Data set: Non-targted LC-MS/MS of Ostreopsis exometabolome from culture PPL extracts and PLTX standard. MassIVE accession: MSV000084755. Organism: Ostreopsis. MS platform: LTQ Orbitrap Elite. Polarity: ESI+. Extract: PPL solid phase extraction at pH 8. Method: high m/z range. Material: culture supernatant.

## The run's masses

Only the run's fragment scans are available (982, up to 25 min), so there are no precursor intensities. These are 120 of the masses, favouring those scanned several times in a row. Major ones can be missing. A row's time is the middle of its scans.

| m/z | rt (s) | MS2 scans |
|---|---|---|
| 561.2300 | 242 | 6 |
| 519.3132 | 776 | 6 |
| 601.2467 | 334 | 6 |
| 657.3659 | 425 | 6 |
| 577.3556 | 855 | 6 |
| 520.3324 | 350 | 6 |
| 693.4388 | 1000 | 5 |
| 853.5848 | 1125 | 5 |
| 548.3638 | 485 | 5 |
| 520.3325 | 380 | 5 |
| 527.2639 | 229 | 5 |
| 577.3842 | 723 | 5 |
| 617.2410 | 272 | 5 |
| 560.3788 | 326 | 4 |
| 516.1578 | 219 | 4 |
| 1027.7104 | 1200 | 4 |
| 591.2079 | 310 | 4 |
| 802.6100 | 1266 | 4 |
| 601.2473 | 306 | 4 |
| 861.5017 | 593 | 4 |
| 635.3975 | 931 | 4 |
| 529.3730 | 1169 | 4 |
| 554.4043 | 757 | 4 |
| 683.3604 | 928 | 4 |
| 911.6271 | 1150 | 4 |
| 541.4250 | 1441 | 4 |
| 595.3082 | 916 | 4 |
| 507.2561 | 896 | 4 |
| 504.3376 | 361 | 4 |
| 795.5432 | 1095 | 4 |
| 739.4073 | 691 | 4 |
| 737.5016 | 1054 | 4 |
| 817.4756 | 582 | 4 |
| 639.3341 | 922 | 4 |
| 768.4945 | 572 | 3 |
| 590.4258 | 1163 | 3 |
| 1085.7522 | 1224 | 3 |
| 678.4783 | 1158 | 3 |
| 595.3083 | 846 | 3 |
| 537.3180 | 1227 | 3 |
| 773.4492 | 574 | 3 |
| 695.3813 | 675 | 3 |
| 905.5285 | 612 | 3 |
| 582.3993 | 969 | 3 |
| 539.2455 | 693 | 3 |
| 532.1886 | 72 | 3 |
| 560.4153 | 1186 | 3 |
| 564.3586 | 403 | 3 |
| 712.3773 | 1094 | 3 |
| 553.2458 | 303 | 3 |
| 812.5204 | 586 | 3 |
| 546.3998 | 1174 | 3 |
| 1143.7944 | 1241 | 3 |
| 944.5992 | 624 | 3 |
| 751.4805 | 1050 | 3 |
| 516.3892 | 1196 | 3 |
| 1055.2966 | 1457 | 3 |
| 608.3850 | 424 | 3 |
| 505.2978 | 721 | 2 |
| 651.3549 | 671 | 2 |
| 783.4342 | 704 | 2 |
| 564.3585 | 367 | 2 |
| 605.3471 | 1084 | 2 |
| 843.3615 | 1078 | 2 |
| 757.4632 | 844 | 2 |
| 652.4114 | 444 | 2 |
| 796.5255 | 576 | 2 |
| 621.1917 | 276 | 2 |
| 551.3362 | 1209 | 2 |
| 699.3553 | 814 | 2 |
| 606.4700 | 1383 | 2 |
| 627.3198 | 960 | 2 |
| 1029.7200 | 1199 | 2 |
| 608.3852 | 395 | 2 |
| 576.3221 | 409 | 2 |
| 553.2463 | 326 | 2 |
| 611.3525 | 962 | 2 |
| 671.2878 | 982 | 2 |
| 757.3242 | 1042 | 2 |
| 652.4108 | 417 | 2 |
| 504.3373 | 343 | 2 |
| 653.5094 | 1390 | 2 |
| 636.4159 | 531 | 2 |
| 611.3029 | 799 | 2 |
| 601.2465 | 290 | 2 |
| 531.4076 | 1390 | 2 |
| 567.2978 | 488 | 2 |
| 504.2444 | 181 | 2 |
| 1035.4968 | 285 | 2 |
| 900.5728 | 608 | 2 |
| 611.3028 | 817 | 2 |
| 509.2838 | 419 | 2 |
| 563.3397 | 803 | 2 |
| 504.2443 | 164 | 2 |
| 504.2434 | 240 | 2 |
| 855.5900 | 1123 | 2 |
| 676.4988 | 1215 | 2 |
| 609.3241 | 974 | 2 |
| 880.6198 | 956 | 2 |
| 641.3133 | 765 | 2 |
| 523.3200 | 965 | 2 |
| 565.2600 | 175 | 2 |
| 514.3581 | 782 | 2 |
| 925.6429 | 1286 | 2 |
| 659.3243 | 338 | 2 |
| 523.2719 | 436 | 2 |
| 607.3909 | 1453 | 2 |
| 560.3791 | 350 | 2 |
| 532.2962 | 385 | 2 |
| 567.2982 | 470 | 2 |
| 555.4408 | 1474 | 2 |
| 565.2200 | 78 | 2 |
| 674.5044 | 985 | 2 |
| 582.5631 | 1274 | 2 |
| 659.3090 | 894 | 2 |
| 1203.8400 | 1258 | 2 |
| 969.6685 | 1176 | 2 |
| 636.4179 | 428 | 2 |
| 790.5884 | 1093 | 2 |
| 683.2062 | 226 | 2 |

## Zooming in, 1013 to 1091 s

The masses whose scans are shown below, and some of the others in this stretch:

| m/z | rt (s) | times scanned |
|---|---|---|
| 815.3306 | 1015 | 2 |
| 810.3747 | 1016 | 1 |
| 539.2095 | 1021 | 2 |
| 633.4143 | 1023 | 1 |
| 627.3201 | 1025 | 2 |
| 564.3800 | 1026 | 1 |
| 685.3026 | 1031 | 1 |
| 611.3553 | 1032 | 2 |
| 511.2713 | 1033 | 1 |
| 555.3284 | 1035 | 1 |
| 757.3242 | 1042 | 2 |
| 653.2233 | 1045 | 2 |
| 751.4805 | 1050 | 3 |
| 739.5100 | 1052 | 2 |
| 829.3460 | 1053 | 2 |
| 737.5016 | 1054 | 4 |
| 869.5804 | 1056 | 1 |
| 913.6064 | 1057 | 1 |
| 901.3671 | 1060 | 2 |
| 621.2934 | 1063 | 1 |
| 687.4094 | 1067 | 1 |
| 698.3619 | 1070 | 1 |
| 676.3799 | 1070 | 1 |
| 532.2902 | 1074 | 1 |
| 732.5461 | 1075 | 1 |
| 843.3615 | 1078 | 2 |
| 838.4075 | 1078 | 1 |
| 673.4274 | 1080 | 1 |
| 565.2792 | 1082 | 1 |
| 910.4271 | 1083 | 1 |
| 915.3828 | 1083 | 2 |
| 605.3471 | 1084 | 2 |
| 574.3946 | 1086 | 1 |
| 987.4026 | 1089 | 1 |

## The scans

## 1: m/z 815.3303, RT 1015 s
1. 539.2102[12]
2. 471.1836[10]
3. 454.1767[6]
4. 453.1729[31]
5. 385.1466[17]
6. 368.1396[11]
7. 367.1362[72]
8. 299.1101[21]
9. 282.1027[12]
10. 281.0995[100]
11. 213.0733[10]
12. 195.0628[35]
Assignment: [M+Na]+ of C36H56O19, probably CC(O)CC(=O)OC(C)CC(=O)OC(C)CC(=O)OC(C)CC(=O)OC(C)CC(=O)OC(C)CC(=O)OC(C)CC(=O)OC(C)CC(=O)OC(C)CC(=O)O. Class: Carboxylic acids and derivatives.
Ranked candidates for C36H56O19 [M+Na]+: CC(O)CC(=O)OC(C)CC(=O)OC(C)CC(=O)OC(C)CC(=O)OC(C)CC(=O)OC(C)CC(=O)OC(C)CC(=O)OC(C)CC(=O)OC(C)CC(=O)O 0.79; not listed 0.21

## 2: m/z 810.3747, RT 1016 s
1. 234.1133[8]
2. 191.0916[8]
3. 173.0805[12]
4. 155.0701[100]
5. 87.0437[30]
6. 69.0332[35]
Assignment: Elutes with scan 1, and the two masses fit one molecule, C36H56O19, as [M+Na]+ there and [M+NH4]+ here. Assigned ions: 155.0701 C8H11O3+, 87.0437 C4H7O2+, 69.0332 C4H5O+. [M+NH4]+ of C36H56O19, probably CC(O)CC(=O)OC(C)CC(=O)OC(C)CC(=O)OC(C)CC(=O)OC(C)CC(=O)OC(C)CC(=O)OC(C)CC(=O)OC(C)CC(=O)OC(C)CC(=O)O. Class: Carboxylic acids and derivatives.
Ranked candidates for C36H56O19 [M+NH4]+: CC(O)CC(=O)OC(C)CC(=O)OC(C)CC(=O)OC(C)CC(=O)OC(C)CC(=O)OC(C)CC(=O)OC(C)CC(=O)OC(C)CC(=O)OC(C)CC(=O)O 0.74; not listed 0.26

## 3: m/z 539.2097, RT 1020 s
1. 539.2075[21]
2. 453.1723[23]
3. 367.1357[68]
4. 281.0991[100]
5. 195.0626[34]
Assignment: Composition C24H36NaO12+; not identified further.

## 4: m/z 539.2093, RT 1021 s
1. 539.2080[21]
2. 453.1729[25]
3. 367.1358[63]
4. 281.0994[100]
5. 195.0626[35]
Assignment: Peaks explained: 367.1358 C16H24NaO8+, 281.0994 C12H18NaO6+. Composition C24H36NaO12+; not identified further.

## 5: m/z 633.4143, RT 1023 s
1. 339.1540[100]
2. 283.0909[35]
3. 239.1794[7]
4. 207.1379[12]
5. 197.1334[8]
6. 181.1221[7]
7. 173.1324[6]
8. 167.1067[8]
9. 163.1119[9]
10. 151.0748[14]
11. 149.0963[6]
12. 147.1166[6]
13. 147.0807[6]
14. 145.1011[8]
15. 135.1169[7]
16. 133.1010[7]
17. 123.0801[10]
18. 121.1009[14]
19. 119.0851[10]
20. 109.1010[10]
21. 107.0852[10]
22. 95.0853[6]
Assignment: Fragments with one fitting formula: 163.1119 C11H15O+, 121.1009 C9H13+, 119.0851 C9H11+, 109.1010 C8H13+, 107.0852 C8H11+. No confident formula. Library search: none.

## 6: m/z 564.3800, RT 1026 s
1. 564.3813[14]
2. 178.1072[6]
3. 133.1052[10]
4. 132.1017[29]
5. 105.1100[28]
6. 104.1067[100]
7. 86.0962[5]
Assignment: Fragments with one fitting formula: 132.1017 C6H14NO2+, 104.1067 C5H14NO+, 86.0962 C5H12N+. Tentative formulas, best first: C34H50N3O4+ 0.14. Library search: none.

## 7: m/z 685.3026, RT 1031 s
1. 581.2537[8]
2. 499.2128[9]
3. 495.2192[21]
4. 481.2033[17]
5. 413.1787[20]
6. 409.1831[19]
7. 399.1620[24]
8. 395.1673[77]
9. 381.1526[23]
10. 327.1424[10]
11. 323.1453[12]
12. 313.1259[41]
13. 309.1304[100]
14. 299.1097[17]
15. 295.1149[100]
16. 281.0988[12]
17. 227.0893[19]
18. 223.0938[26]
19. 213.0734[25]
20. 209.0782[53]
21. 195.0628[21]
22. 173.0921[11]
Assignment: C31H50NaO15+; most likely C31H50O15 as [M+Na]+. No structure assigned.

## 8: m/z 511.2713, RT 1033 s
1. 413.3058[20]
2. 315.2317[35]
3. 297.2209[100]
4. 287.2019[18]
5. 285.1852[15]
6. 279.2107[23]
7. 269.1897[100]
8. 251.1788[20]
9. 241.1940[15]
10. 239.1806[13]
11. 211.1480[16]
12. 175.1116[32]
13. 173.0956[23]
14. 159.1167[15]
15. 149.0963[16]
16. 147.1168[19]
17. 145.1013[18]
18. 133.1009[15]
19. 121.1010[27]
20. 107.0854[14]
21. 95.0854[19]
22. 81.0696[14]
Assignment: Fragments with one fitting formula: 149.0963 C10H13O+, 147.1168 C11H15+, 145.1013 C11H13+, 121.1010 C9H13+, 95.0854 C7H11+. Tentative formulas, best first: C27H43O7S+ 0.61; C30H39O7+ 0.12. The first would be C27H42O7S as [M+H]+. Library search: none.

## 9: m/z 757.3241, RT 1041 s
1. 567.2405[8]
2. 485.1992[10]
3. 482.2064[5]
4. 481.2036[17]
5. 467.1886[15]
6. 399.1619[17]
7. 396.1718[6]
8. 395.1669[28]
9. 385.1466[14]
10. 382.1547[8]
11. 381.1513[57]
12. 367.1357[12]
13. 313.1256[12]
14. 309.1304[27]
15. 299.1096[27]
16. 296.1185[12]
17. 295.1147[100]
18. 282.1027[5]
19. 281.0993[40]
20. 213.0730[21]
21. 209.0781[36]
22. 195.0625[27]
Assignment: C34H54NaO17+; most likely C34H54O17 as [M+Na]+. No structure assigned. Class: Carboxylic acids and derivatives.

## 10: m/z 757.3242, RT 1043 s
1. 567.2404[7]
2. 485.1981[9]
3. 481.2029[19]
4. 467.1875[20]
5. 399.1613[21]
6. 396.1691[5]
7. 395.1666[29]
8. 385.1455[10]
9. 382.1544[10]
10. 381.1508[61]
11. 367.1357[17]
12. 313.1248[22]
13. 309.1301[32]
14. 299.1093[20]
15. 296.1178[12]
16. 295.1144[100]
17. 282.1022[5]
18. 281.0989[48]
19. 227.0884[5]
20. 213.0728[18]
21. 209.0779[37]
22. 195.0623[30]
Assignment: C34H54NaO17+; most likely C34H54O17 as [M+Na]+. No structure assigned. Class: Carboxylic acids and derivatives.

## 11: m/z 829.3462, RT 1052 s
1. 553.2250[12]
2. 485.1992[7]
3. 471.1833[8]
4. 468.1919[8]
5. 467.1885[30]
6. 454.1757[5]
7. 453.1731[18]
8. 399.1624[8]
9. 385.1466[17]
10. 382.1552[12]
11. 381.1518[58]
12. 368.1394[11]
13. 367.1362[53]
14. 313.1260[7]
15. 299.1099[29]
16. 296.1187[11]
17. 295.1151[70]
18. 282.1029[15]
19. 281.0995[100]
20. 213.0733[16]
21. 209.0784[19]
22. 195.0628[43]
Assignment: Fragment formulas: 295.1151 C13H20NaO6+, 281.0995 C12H18NaO6+, 195.0628 C8H12NaO4+. Ion formula probably C37H58NaO19+.

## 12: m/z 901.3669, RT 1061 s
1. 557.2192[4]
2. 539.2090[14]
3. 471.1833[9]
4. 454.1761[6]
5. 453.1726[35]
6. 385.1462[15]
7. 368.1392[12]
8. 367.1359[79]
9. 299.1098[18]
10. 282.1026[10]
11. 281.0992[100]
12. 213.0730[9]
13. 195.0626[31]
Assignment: [M+Na]+ of C40H62O21, probably CC(O)CC(=O)OC(C)CC(=O)OC(C)CC(=O)OC(C)CC(=O)OC(C)CC(=O)OC(C)CC(=O)OC(C)CC(=O)OC(C)CC(=O)OC(C)CC(=O)OC(C)CC(=O)O. Class: Carboxylic acids and derivatives.
Ranked candidates for C40H62O21 [M+Na]+: CC(O)CC(=O)OC(C)CC(=O)OC(C)CC(=O)OC(C)CC(=O)OC(C)CC(=O)OC(C)CC(=O)OC(C)CC(=O)OC(C)CC(=O)OC(C)CC(=O)OC(C)CC(=O)O 0.77; not listed 0.23

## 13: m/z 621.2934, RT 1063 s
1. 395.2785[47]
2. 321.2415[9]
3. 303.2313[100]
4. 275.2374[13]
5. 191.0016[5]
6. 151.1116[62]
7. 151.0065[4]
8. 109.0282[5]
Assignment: Tentative formulas, best first: C29H49O12S+ 0.60. The first would be C29H48O12S as [M+H]+. Assuming C29H49O12S+: assigned product ions: 395.2785 C23H39O5+, 303.2313 C20H31O2+, 275.2374 C19H31O+, 151.1116 C10H15O+. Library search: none.

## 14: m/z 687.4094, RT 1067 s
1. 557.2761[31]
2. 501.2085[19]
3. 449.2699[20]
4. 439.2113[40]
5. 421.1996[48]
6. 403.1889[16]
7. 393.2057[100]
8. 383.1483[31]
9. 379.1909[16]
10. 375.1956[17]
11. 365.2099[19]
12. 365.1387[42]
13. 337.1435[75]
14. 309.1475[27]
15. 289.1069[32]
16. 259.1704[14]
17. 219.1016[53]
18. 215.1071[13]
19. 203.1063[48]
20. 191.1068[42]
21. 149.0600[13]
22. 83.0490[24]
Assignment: Fragments with one fitting formula: 83.0490 C5H7O+. No confident formula. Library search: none.

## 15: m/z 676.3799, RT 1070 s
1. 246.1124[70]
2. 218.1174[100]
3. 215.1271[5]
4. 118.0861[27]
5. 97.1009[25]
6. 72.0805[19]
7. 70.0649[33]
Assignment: Fragments with one fitting formula: 118.0861 C5H12NO2+, 97.1009 C7H13+, 72.0805 C4H10N+, 70.0649 C4H8N+. No confident formula. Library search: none.

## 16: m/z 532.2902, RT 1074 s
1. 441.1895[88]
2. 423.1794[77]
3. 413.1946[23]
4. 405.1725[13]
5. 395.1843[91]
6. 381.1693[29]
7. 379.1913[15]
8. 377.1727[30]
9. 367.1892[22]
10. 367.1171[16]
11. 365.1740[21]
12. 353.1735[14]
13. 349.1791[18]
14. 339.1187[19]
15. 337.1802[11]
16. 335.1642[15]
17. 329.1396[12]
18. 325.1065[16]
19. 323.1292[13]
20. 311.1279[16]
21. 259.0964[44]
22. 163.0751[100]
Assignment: No confident formula. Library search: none.

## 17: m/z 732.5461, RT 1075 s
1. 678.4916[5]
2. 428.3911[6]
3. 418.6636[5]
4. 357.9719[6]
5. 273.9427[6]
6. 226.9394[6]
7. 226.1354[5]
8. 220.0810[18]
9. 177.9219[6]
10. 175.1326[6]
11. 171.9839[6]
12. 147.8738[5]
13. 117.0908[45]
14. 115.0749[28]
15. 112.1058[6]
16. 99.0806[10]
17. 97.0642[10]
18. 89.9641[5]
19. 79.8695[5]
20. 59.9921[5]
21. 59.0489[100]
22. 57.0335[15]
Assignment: Fragments: 220.0810 C8H14NO6+, 117.0908 C6H13O2+, 115.0749 C6H11O2+, 97.0642 C6H9O+, 59.0489 C3H7O+, 57.0335 C3H5O+. [M+NH4]+ of C36H74O13, probably PPG (12), CC(O)COC(C)COC(C)COC(C)COC(C)COC(C)COC(C)COC(C)COC(C)COC(C)COC(C)COC(C)CO. Class: Organooxygen compounds.
Ranked candidates for C36H74O13 [M+NH4]+: PPG (12), CC(O)COC(C)COC(C)COC(C)COC(C)COC(C)COC(C)COC(C)COC(C)COC(C)COC(C)COC(C)CO 0.90; not listed 0.10

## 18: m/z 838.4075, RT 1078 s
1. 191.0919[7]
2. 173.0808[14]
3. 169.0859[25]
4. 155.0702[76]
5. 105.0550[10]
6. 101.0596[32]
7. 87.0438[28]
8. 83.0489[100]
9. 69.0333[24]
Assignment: C38H64NO19+; most likely C38H60O19 as [M+NH4]+. No structure assigned.
Ranked candidates for C38H60O19 [M+NH4]+: CCOC(=O)CC(C)OC(=O)CC(C)OC(=O)CC(C)OC(=O)CC(C)OC(=O)CC(C)OC(=O)CC(C)OC(=O)CC(C)OC(=O)CC(C)OC(=O)CC(C)O (in silico) 0.15; not listed 0.85

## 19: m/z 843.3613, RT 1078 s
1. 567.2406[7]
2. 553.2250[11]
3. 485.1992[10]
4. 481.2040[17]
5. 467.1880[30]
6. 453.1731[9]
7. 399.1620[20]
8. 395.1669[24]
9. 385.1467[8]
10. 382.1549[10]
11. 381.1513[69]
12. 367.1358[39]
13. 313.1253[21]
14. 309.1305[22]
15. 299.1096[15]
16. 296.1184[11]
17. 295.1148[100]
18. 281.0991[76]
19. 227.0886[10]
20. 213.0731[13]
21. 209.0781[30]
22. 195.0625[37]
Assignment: Appears at about the same time as scan 18, and the two masses fit one molecule, C38H60O19, as [M+NH4]+ there and [M+Na]+ here. So this ion is probably C38H60NaO19+.

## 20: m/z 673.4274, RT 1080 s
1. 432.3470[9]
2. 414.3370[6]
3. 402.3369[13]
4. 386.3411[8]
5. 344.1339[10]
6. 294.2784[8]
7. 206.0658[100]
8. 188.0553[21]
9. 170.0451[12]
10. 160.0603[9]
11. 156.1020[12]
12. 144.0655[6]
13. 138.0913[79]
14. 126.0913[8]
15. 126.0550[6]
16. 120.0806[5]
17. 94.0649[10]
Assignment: Fragments with one fitting formula: 156.1020 C8H14NO2+, 144.0655 C6H10NO3+, 138.0913 C8H12NO+, 126.0913 C7H12NO+, 94.0649 C6H8N+. No confident formula. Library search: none.

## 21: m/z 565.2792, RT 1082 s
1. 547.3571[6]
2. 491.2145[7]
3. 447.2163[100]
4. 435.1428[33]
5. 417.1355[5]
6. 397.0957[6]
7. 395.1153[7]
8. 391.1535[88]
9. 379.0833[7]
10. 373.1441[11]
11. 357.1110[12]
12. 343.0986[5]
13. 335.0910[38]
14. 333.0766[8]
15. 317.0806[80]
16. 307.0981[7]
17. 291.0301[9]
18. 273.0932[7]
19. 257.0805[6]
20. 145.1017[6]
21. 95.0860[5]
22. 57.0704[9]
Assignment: Peaks explained: 447.2163 C28H31O5+, 435.1428 C25H23O7+, 391.1535 C24H23O5+, 373.1441 C24H21O4+, 335.0910 C20H15O5+, 317.0806 C20H13O4+. Ion formula probably C33H41O8+.

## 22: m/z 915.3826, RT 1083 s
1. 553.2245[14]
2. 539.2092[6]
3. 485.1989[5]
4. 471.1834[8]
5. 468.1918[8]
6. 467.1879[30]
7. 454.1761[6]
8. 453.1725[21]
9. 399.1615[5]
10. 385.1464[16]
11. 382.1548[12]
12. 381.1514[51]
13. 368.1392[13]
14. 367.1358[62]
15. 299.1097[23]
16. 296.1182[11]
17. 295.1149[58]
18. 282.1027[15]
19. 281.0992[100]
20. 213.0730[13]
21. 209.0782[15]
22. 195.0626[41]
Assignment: Ion formula probably C41H64NaO21+.

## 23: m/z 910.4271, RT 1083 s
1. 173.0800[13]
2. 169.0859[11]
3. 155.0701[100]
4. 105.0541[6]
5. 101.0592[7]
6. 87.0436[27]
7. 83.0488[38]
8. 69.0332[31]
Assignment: Fragments with one fitting formula: 155.0701 C8H11O3+, 105.0541 C4H9O3+, 87.0436 C4H7O2+. No confident formula. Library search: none.

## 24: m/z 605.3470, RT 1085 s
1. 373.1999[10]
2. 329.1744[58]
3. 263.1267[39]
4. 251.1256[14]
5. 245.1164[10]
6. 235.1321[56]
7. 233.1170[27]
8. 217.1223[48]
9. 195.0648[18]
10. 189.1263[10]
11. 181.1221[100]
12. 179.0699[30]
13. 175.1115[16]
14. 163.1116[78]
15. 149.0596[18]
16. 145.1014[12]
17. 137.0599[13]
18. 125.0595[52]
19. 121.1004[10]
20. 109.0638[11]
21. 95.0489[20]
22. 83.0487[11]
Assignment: Tentative formulas, best first: C37H49O7+ 0.77. The first would be C37H48O7 as [M+H]+. Assuming C37H49O7+: assigned ions: 181.1221 C11H17O2+, 163.1116 C11H15O+. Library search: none.

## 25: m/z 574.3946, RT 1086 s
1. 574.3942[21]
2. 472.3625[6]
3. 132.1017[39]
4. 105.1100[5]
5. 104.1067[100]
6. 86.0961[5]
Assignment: Fragments with one fitting formula: 132.1017 C6H14NO2+, 104.1067 C5H14NO+. Tentative formulas, best first: C30H56NO9+ 0.75. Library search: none.

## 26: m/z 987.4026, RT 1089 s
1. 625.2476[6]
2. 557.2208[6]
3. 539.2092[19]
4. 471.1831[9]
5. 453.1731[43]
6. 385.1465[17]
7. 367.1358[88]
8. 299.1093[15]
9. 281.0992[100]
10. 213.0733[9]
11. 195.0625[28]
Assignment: C44H68NaO23+; most likely C44H68O23 as [M+Na]+. No structure assigned. Class: Carboxylic acids and derivatives.
Ranked candidates for C44H68O23 [M+Na]+: CC(O)CC(=O)OC(C)CC(=O)OC(C)CC(=O)OC(C)CC(=O)OC(C)CC(=O)OC(C)CC(=O)OC(C)CC(=O)OC(C)CC(=O)OC(C)CC(=O)OC(C)CC(=O)OC(C)CC(=O)O (in silico) 0.22; not listed 0.78

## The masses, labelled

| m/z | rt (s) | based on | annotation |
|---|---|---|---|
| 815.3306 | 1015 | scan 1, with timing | probably [M+Na]+ of the molecule that gives 810.3747 (C36H56O19), usually a lab contaminant |
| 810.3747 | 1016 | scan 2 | likely CC(O)CC(=O)OC(C)CC(=O)OC(C)CC(=O)OC(C)CC(=O)OC(C)CC(=O)OC(C)CC(=O)OC(C)CC(=O)OC(C)CC(=O)OC(C)CC(=O)O, C36H56O19 [M+NH4]+, usually a lab contaminant |
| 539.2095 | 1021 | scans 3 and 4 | C24H36NaO12+ |
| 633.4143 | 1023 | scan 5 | not assigned |
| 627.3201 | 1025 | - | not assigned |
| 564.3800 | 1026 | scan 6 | not assigned |
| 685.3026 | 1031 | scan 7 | probably C31H50O15 [M+Na]+ |
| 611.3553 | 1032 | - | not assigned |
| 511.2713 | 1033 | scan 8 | not assigned |
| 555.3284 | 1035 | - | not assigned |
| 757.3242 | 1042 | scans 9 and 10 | probably C34H54O17 [M+Na]+ |
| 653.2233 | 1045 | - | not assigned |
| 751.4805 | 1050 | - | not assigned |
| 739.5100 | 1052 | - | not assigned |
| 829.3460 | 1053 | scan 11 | tentatively C37H58NaO19+ |
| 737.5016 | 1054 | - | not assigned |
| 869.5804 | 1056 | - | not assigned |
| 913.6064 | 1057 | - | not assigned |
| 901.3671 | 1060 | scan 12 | likely CC(O)CC(=O)OC(C)CC(=O)OC(C)CC(=O)OC(C)CC(=O)OC(C)CC(=O)OC(C)CC(=O)OC(C)CC(=O)OC(C)CC(=O)OC(C)CC(=O)OC(C)CC(=O)O, C40H62O21 [M+Na]+ |
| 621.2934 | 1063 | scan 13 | not assigned |
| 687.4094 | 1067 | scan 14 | not assigned |
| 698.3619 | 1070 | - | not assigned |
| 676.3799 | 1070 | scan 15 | not assigned |
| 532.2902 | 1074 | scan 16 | not assigned |
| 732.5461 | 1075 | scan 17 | likely PPG (12), C36H74O13 [M+NH4]+, usually a lab contaminant |
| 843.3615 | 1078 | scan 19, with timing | probably [M+Na]+ of the molecule that gives 838.4075 (C38H60O19) |
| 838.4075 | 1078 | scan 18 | probably C38H60O19 [M+NH4]+ |
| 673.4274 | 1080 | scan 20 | not assigned |
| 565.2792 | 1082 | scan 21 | tentatively C33H41O8+ |
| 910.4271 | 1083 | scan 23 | not assigned |
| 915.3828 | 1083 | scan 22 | tentatively C41H64NaO21+ |
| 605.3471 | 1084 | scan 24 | not assigned |
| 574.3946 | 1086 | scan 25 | not assigned |
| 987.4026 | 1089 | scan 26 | probably C44H68O23 [M+Na]+ |

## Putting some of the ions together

- At 1016 s, 2 masses probably come from one molecule, likely CC(O)CC(=O)OC(C)CC(=O)OC(C)CC(=O)OC(C)CC(=O)OC(C)CC(=O)OC(C)CC(=O)OC(C)CC(=O)OC(C)CC(=O)OC(C)CC(=O)O (C36H56O19), usually a lab contaminant: 810.3747 [M+NH4]+ and 815.3306 [M+Na]+.
- At 1078 s, 2 masses probably come from one molecule, C38H60O19: 838.4075 [M+NH4]+ and 843.3615 [M+Na]+.